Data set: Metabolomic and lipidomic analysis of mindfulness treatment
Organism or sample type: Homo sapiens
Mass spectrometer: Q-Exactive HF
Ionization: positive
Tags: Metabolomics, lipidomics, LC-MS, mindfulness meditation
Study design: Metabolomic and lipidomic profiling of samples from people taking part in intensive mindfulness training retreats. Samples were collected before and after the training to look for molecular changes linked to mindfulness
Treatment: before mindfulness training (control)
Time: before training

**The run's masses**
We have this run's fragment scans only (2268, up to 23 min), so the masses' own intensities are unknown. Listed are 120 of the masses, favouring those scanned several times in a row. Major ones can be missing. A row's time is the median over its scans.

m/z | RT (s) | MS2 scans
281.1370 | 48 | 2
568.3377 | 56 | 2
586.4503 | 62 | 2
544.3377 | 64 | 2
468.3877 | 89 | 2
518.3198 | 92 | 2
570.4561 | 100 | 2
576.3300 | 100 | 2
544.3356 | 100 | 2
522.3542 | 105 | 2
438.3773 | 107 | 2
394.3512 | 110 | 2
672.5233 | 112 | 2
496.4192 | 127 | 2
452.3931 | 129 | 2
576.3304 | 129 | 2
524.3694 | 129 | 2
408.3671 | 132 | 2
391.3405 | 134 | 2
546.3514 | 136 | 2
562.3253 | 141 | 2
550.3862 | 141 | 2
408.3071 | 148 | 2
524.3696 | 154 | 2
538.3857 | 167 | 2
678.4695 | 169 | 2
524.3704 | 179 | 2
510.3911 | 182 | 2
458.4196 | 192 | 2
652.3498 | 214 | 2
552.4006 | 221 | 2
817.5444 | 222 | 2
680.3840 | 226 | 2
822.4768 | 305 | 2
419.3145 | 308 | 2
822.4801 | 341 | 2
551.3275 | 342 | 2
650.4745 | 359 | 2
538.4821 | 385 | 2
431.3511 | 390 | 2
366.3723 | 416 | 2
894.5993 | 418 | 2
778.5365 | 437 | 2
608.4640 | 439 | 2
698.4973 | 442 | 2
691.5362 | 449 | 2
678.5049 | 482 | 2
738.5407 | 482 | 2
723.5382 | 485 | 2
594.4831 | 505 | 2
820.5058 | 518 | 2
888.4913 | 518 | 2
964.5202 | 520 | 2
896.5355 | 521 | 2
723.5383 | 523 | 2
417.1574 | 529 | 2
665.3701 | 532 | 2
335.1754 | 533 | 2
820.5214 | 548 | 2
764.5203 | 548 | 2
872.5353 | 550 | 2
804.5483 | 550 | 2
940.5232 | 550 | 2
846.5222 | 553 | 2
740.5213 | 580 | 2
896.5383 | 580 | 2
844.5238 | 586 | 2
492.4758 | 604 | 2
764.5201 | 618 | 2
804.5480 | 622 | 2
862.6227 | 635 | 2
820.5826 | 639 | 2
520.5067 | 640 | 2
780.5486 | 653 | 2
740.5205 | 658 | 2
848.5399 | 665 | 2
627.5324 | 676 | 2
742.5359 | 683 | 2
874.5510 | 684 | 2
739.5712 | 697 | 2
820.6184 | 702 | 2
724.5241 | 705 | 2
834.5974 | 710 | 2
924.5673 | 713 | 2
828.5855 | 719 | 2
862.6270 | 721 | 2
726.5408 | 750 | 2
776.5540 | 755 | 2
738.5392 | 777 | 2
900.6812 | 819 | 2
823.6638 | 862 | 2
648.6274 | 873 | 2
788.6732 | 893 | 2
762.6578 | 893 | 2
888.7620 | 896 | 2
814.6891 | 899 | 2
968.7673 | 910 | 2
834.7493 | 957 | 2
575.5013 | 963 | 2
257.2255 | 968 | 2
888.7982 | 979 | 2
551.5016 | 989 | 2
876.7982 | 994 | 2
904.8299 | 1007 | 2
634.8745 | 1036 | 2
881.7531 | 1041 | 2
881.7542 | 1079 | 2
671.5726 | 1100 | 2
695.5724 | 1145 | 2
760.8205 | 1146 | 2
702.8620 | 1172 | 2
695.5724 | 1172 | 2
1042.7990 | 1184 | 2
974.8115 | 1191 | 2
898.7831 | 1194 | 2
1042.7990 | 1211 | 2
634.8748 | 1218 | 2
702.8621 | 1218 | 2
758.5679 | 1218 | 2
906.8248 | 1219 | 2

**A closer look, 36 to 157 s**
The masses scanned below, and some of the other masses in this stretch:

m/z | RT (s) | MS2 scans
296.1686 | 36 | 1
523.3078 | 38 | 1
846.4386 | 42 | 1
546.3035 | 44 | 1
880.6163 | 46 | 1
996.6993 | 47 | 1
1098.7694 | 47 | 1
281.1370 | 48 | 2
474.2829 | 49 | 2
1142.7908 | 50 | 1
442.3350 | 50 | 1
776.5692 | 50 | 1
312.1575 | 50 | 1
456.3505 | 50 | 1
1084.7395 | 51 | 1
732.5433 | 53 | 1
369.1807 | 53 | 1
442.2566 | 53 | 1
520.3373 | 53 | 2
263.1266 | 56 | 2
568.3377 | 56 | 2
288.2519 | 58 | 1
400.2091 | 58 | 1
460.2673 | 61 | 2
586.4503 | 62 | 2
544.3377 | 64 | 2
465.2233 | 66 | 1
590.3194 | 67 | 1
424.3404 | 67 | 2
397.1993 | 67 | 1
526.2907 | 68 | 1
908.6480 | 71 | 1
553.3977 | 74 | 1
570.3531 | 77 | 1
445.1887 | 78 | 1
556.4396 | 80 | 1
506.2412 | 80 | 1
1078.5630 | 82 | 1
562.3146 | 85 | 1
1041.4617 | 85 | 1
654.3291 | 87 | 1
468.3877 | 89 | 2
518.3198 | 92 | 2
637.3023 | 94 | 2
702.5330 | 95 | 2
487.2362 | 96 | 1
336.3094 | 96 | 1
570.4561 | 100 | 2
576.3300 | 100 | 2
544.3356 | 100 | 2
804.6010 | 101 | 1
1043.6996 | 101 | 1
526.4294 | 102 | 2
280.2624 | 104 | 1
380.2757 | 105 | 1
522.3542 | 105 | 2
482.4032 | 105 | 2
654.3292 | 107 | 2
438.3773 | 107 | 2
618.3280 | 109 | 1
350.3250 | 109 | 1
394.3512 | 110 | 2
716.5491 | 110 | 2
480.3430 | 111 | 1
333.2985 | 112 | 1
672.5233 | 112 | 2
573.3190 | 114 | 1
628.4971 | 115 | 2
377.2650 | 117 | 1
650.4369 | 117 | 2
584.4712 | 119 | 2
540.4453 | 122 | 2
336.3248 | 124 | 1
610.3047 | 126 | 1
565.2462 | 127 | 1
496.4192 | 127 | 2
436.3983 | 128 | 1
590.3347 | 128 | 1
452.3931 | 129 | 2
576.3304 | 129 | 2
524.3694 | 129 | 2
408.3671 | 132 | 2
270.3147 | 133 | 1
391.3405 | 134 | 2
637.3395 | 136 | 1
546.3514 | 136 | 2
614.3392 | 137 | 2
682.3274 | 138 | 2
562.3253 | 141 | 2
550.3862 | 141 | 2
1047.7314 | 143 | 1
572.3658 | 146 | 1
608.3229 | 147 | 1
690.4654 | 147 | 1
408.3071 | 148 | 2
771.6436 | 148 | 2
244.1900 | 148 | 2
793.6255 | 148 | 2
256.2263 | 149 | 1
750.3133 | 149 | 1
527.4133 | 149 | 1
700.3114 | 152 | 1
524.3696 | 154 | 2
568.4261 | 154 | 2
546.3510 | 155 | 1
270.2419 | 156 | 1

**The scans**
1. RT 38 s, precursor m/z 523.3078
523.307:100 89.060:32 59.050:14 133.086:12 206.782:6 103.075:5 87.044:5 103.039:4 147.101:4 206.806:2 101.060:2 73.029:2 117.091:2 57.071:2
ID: Small ions: 117.091 C6H13O2+, 103.075 C5H11O2+, 103.039 C4H7O3+, 101.060 C5H9O2+, 89.060 C4H9O2+, 87.044 C4H7O2+, 73.029 C3H5O2+, 59.050 C3H7O+, 57.071 C4H9+. Often a marker: 89.060 (polyethylene glycol unit); isomers are possible. Ranked ion formulas (unconfirmed): C29H47O6S+ 0.25; C23H48NaO11+ 0.19; C25H47O11+ 0.10. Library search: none.

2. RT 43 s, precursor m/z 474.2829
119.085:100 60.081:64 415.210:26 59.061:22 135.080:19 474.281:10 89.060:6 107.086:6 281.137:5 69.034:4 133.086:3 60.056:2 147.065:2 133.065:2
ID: Precursor loses C3H9N to 415.210. Small ions: 119.085 C9H11+, 107.086 C8H11+, 89.060 C4H9O2+, 60.081 C3H10N+, 59.061 C2H7N2+. No confident formula. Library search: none.

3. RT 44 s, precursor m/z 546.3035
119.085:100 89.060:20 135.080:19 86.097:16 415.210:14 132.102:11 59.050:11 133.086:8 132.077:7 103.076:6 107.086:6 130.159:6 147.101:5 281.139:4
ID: Small ions: 130.159 C8H20N+, 119.085 C9H11+, 107.086 C8H11+, 103.076 C5H11O2+, 89.060 C4H9O2+, 86.097 C5H12N+, 59.050 C3H7O+. Often a marker: 89.060 (polyethylene glycol unit), 86.097 (leucine or isoleucine immonium); isomers are possible. No confident formula. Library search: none.

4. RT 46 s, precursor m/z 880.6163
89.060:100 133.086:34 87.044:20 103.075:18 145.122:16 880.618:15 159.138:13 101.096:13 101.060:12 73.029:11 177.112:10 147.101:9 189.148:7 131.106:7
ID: Small ions: 159.138 C9H19O2+, 103.075 C5H11O2+, 101.096 C6H13O+, 101.060 C5H9O2+, 89.060 C4H9O2+, 87.044 C4H7O2+, 73.029 C3H5O2+. Often a marker: 89.060 (polyethylene glycol unit); isomers are possible. No confident formula. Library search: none.

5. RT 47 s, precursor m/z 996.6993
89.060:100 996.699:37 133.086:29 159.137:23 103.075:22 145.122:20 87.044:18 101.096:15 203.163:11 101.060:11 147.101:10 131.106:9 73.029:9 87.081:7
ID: Small ions: 103.075 C5H11O2+, 101.096 C6H13O+, 101.060 C5H9O2+, 89.060 C4H9O2+, 87.081 C5H11O+, 87.044 C4H7O2+, 73.029 C3H5O2+. Often a marker: 89.060 (polyethylene glycol unit); isomers are possible. No confident formula. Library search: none.

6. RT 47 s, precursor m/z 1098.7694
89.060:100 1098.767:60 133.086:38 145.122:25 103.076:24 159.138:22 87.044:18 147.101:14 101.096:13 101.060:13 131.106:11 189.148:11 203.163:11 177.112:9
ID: Ion formula probably C53H112NO21+.
Annotated peaks: 1098.767 precursor; 203.163 C11H23O3+; 189.148 C10H21O3+; 177.112 C8H17O4+; 159.138 C9H19O2+; 147.101 C7H15O3+; 145.122 C8H17O2+; 133.086 C6H13O3+; 131.106 C7H15O2+; 103.076 C5H11O2+; 101.096 C6H13O+; 101.060 C5H9O2+; 89.060 C4H9O2+; 87.044 C4H7O2+

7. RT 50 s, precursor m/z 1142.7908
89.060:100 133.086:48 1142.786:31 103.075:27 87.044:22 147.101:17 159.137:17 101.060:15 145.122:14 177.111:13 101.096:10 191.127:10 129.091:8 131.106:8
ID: Small ions: 103.075 C5H11O2+, 101.096 C6H13O+, 101.060 C5H9O2+, 89.060 C4H9O2+, 87.044 C4H7O2+. Often a marker: 89.060 (polyethylene glycol unit); isomers are possible. No confident formula. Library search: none.

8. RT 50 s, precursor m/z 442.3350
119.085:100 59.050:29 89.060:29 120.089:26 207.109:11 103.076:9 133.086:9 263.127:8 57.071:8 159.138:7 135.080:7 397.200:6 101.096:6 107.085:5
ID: Tentatively PPG (7), CC(O)COC(C)COC(C)COC(C)COC(C)COC(C)COC(C)CO (C21H44O8, [M+NH4]+).
Annotated peaks: 159.138 C9H19O2+; 135.080 C9H11O+; 133.086 C6H13O3+; 119.085 C9H11+; 107.085 C8H11+; 103.076 C5H11O2+; 101.096 C6H13O+; 89.060 C4H9O2+; 59.050 C3H7O+; 57.071 C4H9+
Structure candidates for C21H44O8 [M+NH4]+, most likely first: PPG (7), CC(O)COC(C)COC(C)COC(C)COC(C)COC(C)COC(C)CO: 0.52; none of these: 0.48

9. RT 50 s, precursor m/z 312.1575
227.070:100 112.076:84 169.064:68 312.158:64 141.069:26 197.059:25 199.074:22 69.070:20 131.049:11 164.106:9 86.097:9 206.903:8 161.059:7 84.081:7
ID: Likely Piperettine, O=C(C=CC=CC=Cc1ccc2c(c1)OCO2)N1CCCCC1 (C19H21NO3, [M+H]+). Class: Benzodioxoles.
Annotated peaks: 312.158 precursor; 227.070 C14H11O3+ loss of C5H11N; 197.059 C13H9O2+; 169.064 C12H9O+; 164.106 C10H14NO+; 161.059 C10H9O2+; 141.069 C11H9+; 131.049 C9H7O+; 112.076 C6H10NO+; 86.097 C5H12N+; 84.081 C5H10N+ tetrahydropyridinium (piperidine type); 69.070 C5H9+
Structure candidates for C19H21NO3 [M+H]+, most likely first: Piperettine, O=C(C=CC=CC=Cc1ccc2c(c1)OCO2)N1CCCCC1: 0.72; none of these: 0.28

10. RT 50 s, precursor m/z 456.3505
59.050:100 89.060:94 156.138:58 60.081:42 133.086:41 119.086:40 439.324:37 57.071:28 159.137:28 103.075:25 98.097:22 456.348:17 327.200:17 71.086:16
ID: Small ions: 119.086 C9H11+, 103.075 C5H11O2+, 98.097 C6H12N+, 89.060 C4H9O2+, 71.086 C5H11+, 60.081 C3H10N+, 59.050 C3H7O+, 57.071 C4H9+. Often a marker: 89.060 (polyethylene glycol unit); isomers are possible. No confident formula. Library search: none.

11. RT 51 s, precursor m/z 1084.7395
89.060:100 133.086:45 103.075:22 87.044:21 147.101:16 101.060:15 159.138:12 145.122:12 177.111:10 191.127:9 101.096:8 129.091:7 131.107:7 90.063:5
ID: Small ions: 131.107 C7H15O2+, 103.075 C5H11O2+, 101.096 C6H13O+, 101.060 C5H9O2+, 89.060 C4H9O2+, 87.044 C4H7O2+. Often a marker: 89.060 (polyethylene glycol unit); isomers are possible. No confident formula. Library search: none.

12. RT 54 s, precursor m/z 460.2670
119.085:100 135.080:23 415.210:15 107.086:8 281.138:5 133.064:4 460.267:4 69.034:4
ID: Precursor loses C2H7N to 415.210. Small ions: 119.085 C9H11+, 107.086 C8H11+. No confident formula. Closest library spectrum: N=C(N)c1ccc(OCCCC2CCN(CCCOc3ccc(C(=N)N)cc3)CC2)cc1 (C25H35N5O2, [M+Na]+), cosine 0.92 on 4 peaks; too weak to name it.

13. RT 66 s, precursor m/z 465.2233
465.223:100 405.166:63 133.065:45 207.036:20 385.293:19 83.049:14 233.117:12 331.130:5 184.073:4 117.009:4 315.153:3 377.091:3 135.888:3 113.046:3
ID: Ranked ion formulas (unconfirmed): C21H38O9P+ 0.80. Top candidate: [M+H]+ of C21H37O9P. Assuming C21H38O9P+: fragments: 405.166 C18H30O8P+, 331.130 C15H24O6P+, 233.117 C14H17O3+, 133.065 C9H9O+, 83.049 C5H7O+. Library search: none.

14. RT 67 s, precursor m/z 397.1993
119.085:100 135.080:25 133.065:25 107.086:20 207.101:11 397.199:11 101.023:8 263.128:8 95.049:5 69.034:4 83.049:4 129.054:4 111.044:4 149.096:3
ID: Ion formula probably C24H29O5+. A better scan would help confirm this.
Annotated peaks: 397.199 precursor; 263.128 C15H19O4+; 207.101 C12H15O3+; 135.080 C9H11O+; 133.065 C9H9O+; 119.085 C9H11+; 107.086 C8H11+; 101.023 C4H5O3+; 95.049 C6H7O+; 83.049 C5H7O+; 69.034 C4H5O+

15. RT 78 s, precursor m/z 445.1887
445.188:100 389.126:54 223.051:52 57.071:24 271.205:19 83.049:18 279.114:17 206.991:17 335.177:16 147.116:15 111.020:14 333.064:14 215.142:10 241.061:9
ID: Small ions: 147.116 C11H15+, 83.049 C5H7O+, 57.071 C4H9+. No confident formula. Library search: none.

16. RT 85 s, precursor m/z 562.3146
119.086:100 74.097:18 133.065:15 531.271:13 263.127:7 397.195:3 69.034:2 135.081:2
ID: Small ions: 119.086 C9H11+, 74.097 C4H12N+. Ranked ion formulas (unconfirmed): C27H49NO9P+ 0.09. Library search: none.

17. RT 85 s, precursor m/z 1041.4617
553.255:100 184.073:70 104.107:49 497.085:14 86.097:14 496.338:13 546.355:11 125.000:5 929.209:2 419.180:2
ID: Small ions: 104.107 C5H14NO+, 86.097 C5H12N+. Often a marker: 104.107 (choline); isomers are possible. No confident formula. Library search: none.

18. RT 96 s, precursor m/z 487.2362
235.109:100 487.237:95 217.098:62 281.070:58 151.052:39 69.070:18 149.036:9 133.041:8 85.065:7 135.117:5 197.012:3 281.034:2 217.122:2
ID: Small ions: 85.065 C5H9O+, 69.070 C5H9+. No confident formula. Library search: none.

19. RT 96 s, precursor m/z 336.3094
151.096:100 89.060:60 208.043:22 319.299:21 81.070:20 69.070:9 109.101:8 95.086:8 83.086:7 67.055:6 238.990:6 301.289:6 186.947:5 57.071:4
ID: Tentatively Triethylene Glycol Monododecyl Ether, CCCCCCCCCCCCOCCOCCOCCO or a related isomer (C18H38O4, [M+NH4]+). This spectrum alone may not be enough to confirm it.
Annotated peaks: 151.096 C6H15O4+; 109.101 C8H13+; 95.086 C7H11+; 83.086 C6H11+; 81.070 C6H9+; 69.070 C5H9+; 67.055 C5H7+; 57.071 C4H9+
Structure candidates for C18H38O4 [M+NH4]+, most likely first: Triethylene Glycol Monododecyl Ether, CCCCCCCCCCCCOCCOCCOCCO: 0.42; none of these: 0.58

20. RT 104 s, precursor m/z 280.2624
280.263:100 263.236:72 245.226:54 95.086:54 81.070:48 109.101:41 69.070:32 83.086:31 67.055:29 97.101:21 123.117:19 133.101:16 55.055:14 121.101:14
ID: Tentatively the lipid FA 18:2 amide (C18H33NO, [M+H]+).
Annotated peaks: 280.263 precursor; 263.236 C18H31O+ loss of NH3; 245.226 C18H29+ loss of H2O + NH3; 133.101 C10H13+; 123.117 C9H15+; 121.101 C9H13+; 109.101 C8H13+; 97.101 C7H13+; 95.086 C7H11+; 83.086 C6H11+; 81.070 C6H9+; 69.070 C5H9+; 67.055 C5H7+; 55.055 C4H7+

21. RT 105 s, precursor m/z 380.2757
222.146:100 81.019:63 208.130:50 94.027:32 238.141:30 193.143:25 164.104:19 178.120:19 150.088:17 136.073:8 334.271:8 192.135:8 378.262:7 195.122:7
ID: Ranked ion formulas (unconfirmed): C17H38N3O6+ 0.13. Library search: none.

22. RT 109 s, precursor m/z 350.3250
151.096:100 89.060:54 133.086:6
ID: Tentatively 2-[2-(2-tridecoxyethoxy)ethoxy]ethanol, CCCCCCCCCCCCCOCCOCCOCCO or a related isomer (C19H40O4, [M+NH4]+). Class: Organooxygen compounds.
Annotated peaks: 151.096 C6H15O4+

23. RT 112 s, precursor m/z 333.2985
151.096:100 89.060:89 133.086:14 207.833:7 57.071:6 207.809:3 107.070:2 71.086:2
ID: Elutes with scan 22, and together they fit one molecule, C19H40O4, as [M+NH4]+ there and [M+H]+ here. Tentatively 2-[2-(2-tridecoxyethoxy)ethoxy]ethanol, CCCCCCCCCCCCCOCCOCCOCCO or a related isomer (C19H40O4, [M+H]+). Class: Organooxygen compounds.
Annotated peaks: 151.096 C6H15O4+; 57.071 C4H9+

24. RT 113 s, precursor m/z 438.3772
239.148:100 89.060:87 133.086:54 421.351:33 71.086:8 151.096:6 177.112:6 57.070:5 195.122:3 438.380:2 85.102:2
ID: C23H52NO6+; most likely C23H48O6 as [M+NH4]+. No structure assigned. Class: Organooxygen compounds.
Annotated peaks: 438.380 precursor; 151.096 C6H15O4+; 71.086 C5H11+; 57.070 C4H9+

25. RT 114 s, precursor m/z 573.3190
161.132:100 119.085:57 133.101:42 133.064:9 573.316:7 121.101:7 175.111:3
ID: Ranked ion formulas (unconfirmed): C36H45O6+ 0.75. Assuming C36H45O6+: fragment formulas: 161.132 C12H17+, 133.101 C10H13+, 133.064 C9H9O+, 121.101 C9H13+, 119.085 C9H11+. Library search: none.

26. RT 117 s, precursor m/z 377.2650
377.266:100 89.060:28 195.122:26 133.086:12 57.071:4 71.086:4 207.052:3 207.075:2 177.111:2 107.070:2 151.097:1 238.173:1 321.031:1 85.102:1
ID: Small ions: 107.070 C4H11O3+, 89.060 C4H9O2+, 71.086 C5H11+, 57.071 C4H9+. Often a marker: 89.060 (polyethylene glycol unit); isomers are possible. No confident formula. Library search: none.

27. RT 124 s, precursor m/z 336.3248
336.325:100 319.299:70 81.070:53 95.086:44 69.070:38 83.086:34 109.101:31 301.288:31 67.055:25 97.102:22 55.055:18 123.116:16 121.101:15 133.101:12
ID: Tentatively the lipid FA 22:2 amide (C22H41NO, [M+H]+).
Annotated peaks: 336.325 precursor; 319.299 C22H39O+ loss of NH3; 133.101 C10H13+; 123.116 C9H15+; 121.101 C9H13+; 109.101 C8H13+; 97.102 C7H13+; 95.086 C7H11+; 83.086 C6H11+; 81.070 C6H9+; 69.070 C5H9+; 67.055 C5H7+; 55.055 C4H7+

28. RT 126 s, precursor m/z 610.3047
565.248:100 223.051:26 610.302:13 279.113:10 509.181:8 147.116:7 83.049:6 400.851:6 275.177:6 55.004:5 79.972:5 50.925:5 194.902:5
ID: Precursor loses C2H7N to 565.248. Small ions: 147.116 C11H15+, 83.049 C5H7O+. No confident formula. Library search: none.

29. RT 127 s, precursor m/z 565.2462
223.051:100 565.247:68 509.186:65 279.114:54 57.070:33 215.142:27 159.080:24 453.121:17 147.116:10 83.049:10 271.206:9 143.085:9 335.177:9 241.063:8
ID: Ion formula probably C29H43O7P2+.
Annotated peaks: 565.247 precursor; 509.186 C25H35O7P2+ loss of C4H8; 453.121 C21H27O7P2+; 335.177 C19H28O3P+; 279.114 C15H20O3P+; 271.206 C19H27O+; 241.063 C11H14O4P+; 223.051 C11H12O3P+; 159.080 C11H11O+; 147.116 C11H15+; 143.085 C11H11+; 83.049 C5H7O+; 57.070 C4H9+

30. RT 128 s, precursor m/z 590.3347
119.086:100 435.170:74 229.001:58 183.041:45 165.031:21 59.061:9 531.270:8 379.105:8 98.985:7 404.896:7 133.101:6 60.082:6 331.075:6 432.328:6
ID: Small ions: 133.101 C10H13+, 119.086 C9H11+, 59.061 C2H7N2+. No confident formula. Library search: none.

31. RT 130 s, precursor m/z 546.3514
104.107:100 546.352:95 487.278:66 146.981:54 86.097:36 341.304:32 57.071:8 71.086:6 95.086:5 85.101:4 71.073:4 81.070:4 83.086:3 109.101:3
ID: C26H54NO7P, seen as [M+Na]+: LPC 18:0. (lysophosphatidylcholine).
Annotated peaks: 546.352 precursor; 487.278 C23H45NaO7P+ loss of C3H9N; 341.304 C21H41O3+; 146.981 C2H5NaO4P+; 109.101 C8H13+; 104.107 C5H14NO+; 95.086 C7H11+; 86.097 C5H12N+; 85.101 C6H13+; 81.070 C6H9+

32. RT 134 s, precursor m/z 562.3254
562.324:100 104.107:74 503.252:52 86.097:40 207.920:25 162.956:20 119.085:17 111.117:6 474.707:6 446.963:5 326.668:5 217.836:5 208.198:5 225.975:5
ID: Elutes with scan 31, and the two masses fit one molecule, C26H54NO7P, as [M+Na]+ there and [M+K]+ here. Likely the lipid LPC 18:0 (C26H54NO7P, [M+K]+).
Annotated peaks: 562.324 precursor; 162.956 C2H5KO4P+; 119.085 C9H11+; 111.117 C8H15+; 104.107 C5H14NO+; 86.097 C5H12N+

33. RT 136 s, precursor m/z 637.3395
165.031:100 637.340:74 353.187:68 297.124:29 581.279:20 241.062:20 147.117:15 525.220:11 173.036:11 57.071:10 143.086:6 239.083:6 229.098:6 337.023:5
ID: Precursor loses C4H8 to 581.279. Small ions: 147.117 C11H15+, 143.086 C11H11+, 57.071 C4H9+. No confident formula. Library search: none.

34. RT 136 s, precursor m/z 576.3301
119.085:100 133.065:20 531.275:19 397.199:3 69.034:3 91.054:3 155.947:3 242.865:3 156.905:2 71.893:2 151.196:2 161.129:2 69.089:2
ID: Precursor loses C2H7N to 531.275. Ranked ion formulas (unconfirmed): C35H46NO6+ 0.63. Assuming C35H46NO6+: assigned product ions: 531.275 C33H39O6+, 133.065 C9H9O+, 119.085 C9H11+. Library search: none.

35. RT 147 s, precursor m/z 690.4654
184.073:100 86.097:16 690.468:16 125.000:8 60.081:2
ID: Small ions: 86.097 C5H12N+. Ranked ion formulas (unconfirmed): C36H69NO9P+ 0.15. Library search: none.

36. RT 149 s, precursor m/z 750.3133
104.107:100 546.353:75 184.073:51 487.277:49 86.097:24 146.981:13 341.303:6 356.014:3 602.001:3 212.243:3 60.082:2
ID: Small ions: 104.107 C5H14NO+, 86.097 C5H12N+. Often a marker: 104.107 (choline); isomers are possible. No confident formula. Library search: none.

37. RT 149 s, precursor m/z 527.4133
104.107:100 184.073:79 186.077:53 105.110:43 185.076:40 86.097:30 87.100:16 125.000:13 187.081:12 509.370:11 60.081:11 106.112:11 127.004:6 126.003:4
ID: Small ions: 104.107 C5H14NO+, 86.097 C5H12N+, 60.081 C3H10N+. Often a marker: 104.107 (choline); isomers are possible. No confident formula. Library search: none.

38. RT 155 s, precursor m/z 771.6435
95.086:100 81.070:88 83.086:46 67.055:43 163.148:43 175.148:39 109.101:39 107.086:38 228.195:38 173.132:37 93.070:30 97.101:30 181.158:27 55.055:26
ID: Small ions: 173.132 C13H17+, 163.148 C12H19+, 109.101 C8H13+, 107.086 C8H11+, 97.101 C7H13+, 95.086 C7H11+, 93.070 C7H9+, 83.086 C6H11+, 81.070 C6H9+, 67.055 C5H7+, 55.055 C4H7+. No confident formula. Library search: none.

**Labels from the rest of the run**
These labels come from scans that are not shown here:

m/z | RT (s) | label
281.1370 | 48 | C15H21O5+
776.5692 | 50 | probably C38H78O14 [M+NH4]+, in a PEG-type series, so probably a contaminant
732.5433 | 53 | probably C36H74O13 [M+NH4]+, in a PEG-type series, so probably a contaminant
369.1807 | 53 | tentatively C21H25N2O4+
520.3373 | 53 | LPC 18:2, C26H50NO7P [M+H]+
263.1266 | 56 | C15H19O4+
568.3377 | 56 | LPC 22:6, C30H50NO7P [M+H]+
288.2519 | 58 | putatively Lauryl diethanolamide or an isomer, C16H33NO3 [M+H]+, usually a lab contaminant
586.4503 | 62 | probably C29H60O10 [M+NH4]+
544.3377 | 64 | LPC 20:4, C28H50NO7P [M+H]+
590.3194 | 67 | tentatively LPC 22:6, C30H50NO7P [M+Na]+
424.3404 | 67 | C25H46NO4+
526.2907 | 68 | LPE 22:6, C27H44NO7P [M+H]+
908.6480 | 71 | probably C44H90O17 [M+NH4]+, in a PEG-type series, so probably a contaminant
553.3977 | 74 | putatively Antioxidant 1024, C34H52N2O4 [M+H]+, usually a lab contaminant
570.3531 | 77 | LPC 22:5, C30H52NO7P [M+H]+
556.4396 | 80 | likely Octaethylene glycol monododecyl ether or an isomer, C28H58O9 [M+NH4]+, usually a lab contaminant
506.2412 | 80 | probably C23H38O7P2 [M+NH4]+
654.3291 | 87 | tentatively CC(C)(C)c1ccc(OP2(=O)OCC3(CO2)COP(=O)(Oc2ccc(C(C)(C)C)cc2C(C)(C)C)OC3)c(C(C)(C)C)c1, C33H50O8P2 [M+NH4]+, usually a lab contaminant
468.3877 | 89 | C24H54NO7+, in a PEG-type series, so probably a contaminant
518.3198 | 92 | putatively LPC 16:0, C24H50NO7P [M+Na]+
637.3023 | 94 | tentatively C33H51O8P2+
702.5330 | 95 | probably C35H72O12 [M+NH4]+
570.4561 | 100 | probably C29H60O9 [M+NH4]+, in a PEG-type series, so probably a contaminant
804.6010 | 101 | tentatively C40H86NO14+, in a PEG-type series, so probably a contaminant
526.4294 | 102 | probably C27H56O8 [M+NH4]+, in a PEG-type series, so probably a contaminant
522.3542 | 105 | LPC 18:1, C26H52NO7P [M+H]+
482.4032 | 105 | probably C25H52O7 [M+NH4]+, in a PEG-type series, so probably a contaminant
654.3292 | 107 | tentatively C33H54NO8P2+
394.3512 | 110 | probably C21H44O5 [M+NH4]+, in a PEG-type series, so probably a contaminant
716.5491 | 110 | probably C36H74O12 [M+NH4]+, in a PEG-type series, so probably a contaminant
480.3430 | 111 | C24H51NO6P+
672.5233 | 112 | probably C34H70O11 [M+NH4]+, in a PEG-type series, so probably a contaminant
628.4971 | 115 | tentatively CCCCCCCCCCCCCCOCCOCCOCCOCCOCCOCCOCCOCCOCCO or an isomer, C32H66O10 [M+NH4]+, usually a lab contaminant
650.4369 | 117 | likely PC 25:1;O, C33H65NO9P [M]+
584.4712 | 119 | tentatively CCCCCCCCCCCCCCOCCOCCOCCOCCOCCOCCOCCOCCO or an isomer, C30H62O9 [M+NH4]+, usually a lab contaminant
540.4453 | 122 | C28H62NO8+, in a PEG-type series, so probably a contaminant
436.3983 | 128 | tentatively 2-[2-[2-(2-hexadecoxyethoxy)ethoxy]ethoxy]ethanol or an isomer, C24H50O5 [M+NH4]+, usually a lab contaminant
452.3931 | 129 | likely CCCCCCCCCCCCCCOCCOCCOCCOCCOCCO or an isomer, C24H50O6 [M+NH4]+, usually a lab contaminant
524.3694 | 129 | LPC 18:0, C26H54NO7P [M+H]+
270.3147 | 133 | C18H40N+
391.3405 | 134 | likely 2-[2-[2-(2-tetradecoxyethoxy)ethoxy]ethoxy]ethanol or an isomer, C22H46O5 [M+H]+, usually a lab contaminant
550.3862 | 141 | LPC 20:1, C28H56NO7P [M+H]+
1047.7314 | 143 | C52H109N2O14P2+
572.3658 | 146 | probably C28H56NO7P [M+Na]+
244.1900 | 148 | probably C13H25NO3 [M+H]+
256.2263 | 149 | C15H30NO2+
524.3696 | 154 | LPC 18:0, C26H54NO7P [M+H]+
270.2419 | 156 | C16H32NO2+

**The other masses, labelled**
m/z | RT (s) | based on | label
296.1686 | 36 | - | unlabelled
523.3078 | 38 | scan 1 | unlabelled
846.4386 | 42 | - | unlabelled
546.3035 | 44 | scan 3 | unlabelled
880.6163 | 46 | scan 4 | unlabelled
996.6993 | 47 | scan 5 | unlabelled
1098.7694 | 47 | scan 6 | tentatively C53H112NO21+
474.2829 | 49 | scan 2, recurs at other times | unlabelled (perhaps background, or a peak's tail)
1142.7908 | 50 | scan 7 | unlabelled
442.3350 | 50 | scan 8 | tentatively PPG (7), C21H44O8 [M+NH4]+, usually a lab contaminant
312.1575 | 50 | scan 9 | likely Piperettine, C19H21NO3 [M+H]+
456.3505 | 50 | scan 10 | unlabelled
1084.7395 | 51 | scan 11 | unlabelled
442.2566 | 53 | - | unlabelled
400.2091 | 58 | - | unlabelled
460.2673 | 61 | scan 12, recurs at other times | unlabelled (perhaps background, or a peak's tail)
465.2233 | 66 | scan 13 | unlabelled
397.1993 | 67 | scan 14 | tentatively C24H29O5+
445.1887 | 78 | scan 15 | unlabelled
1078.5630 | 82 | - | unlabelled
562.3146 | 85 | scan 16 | unlabelled
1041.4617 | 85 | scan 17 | unlabelled
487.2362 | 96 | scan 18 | unlabelled
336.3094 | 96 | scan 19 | tentatively Triethylene Glycol Monododecyl Ether or an isomer, C18H38O4 [M+NH4]+, usually a lab contaminant
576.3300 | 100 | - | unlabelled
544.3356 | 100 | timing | probably [M+Na]+ of the molecule that gives 522.3542 (LPC 18:1)
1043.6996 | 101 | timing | probably [2M+H]+ of the molecule that gives 522.3542 (LPC 18:1)
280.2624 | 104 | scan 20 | tentatively FA 18:2 amide, C18H33NO [M+H]+
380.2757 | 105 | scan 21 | unlabelled
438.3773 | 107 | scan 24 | probably C23H48O6 [M+NH4]+, in a PEG-type series, so probably a contaminant
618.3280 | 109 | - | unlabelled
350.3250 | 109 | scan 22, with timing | probably [M+NH4]+ of the molecule that gives 333.2985 (tentatively 2-[2-(2-tridecoxyethoxy)ethoxy]ethanol or an isomer), usually a lab contaminant
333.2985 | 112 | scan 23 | tentatively 2-[2-(2-tridecoxyethoxy)ethoxy]ethanol or an isomer, C19H40O4 [M+H]+, usually a lab contaminant
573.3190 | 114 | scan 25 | unlabelled
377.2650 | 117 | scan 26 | unlabelled
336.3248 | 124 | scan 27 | tentatively FA 22:2 amide, C22H41NO [M+H]+, usually a lab contaminant
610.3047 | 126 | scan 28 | unlabelled
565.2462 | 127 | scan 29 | tentatively C29H43O7P2+
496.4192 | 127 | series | probably an ethoxylated polymer, one of a series with steps of C2H4O
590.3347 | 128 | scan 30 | unlabelled
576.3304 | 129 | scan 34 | unlabelled
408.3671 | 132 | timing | probably [M+NH4]+ of the molecule that gives 391.3405 (C22H46O5), usually a lab contaminant
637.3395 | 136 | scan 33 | unlabelled
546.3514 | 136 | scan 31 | putatively LPC 18:0, C26H54NO7P [M+Na]+
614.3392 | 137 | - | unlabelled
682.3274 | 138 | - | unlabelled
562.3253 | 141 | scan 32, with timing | probably [M+K]+ of the molecule that gives 546.3514 (putatively LPC 18:0)
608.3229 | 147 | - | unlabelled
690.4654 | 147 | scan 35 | unlabelled
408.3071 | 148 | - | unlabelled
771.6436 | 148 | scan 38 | unlabelled
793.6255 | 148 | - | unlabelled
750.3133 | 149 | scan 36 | unlabelled
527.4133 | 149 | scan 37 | unlabelled
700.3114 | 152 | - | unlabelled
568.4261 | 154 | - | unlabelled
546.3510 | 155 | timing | probably [M+Na]+ of the molecule that gives 524.3696 (LPC 18:0)

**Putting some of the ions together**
- At 105 s, 3 masses probably come from one molecule, LPC 18:1 (C26H52NO7P): 522.3542 [M+H]+, 544.3356 [M+Na]+ and 1043.6996 [2M+H]+.
- At 112 s, 2 masses probably come from one molecule, tentatively 2-[2-(2-tridecoxyethoxy)ethoxy]ethanol or an isomer (C19H40O4), usually a lab contaminant: 333.2985 [M+H]+ and 350.3250 [M+NH4]+.
- At 134 s, 2 masses probably come from one molecule, likely 2-[2-[2-(2-tetradecoxyethoxy)ethoxy]ethoxy]ethanol or an isomer (C22H46O5), usually a lab contaminant: 391.3405 [M+H]+ and 408.3671 [M+NH4]+.
- At 136 s, 2 masses probably come from one molecule, putatively LPC 18:0 (C26H54NO7P): 546.3514 [M+Na]+ and 562.3253 [M+K]+.
- At 154 s, 2 masses probably come from one molecule, LPC 18:0 (C26H54NO7P): 524.3696 [M+H]+ and 546.3510 [M+Na]+.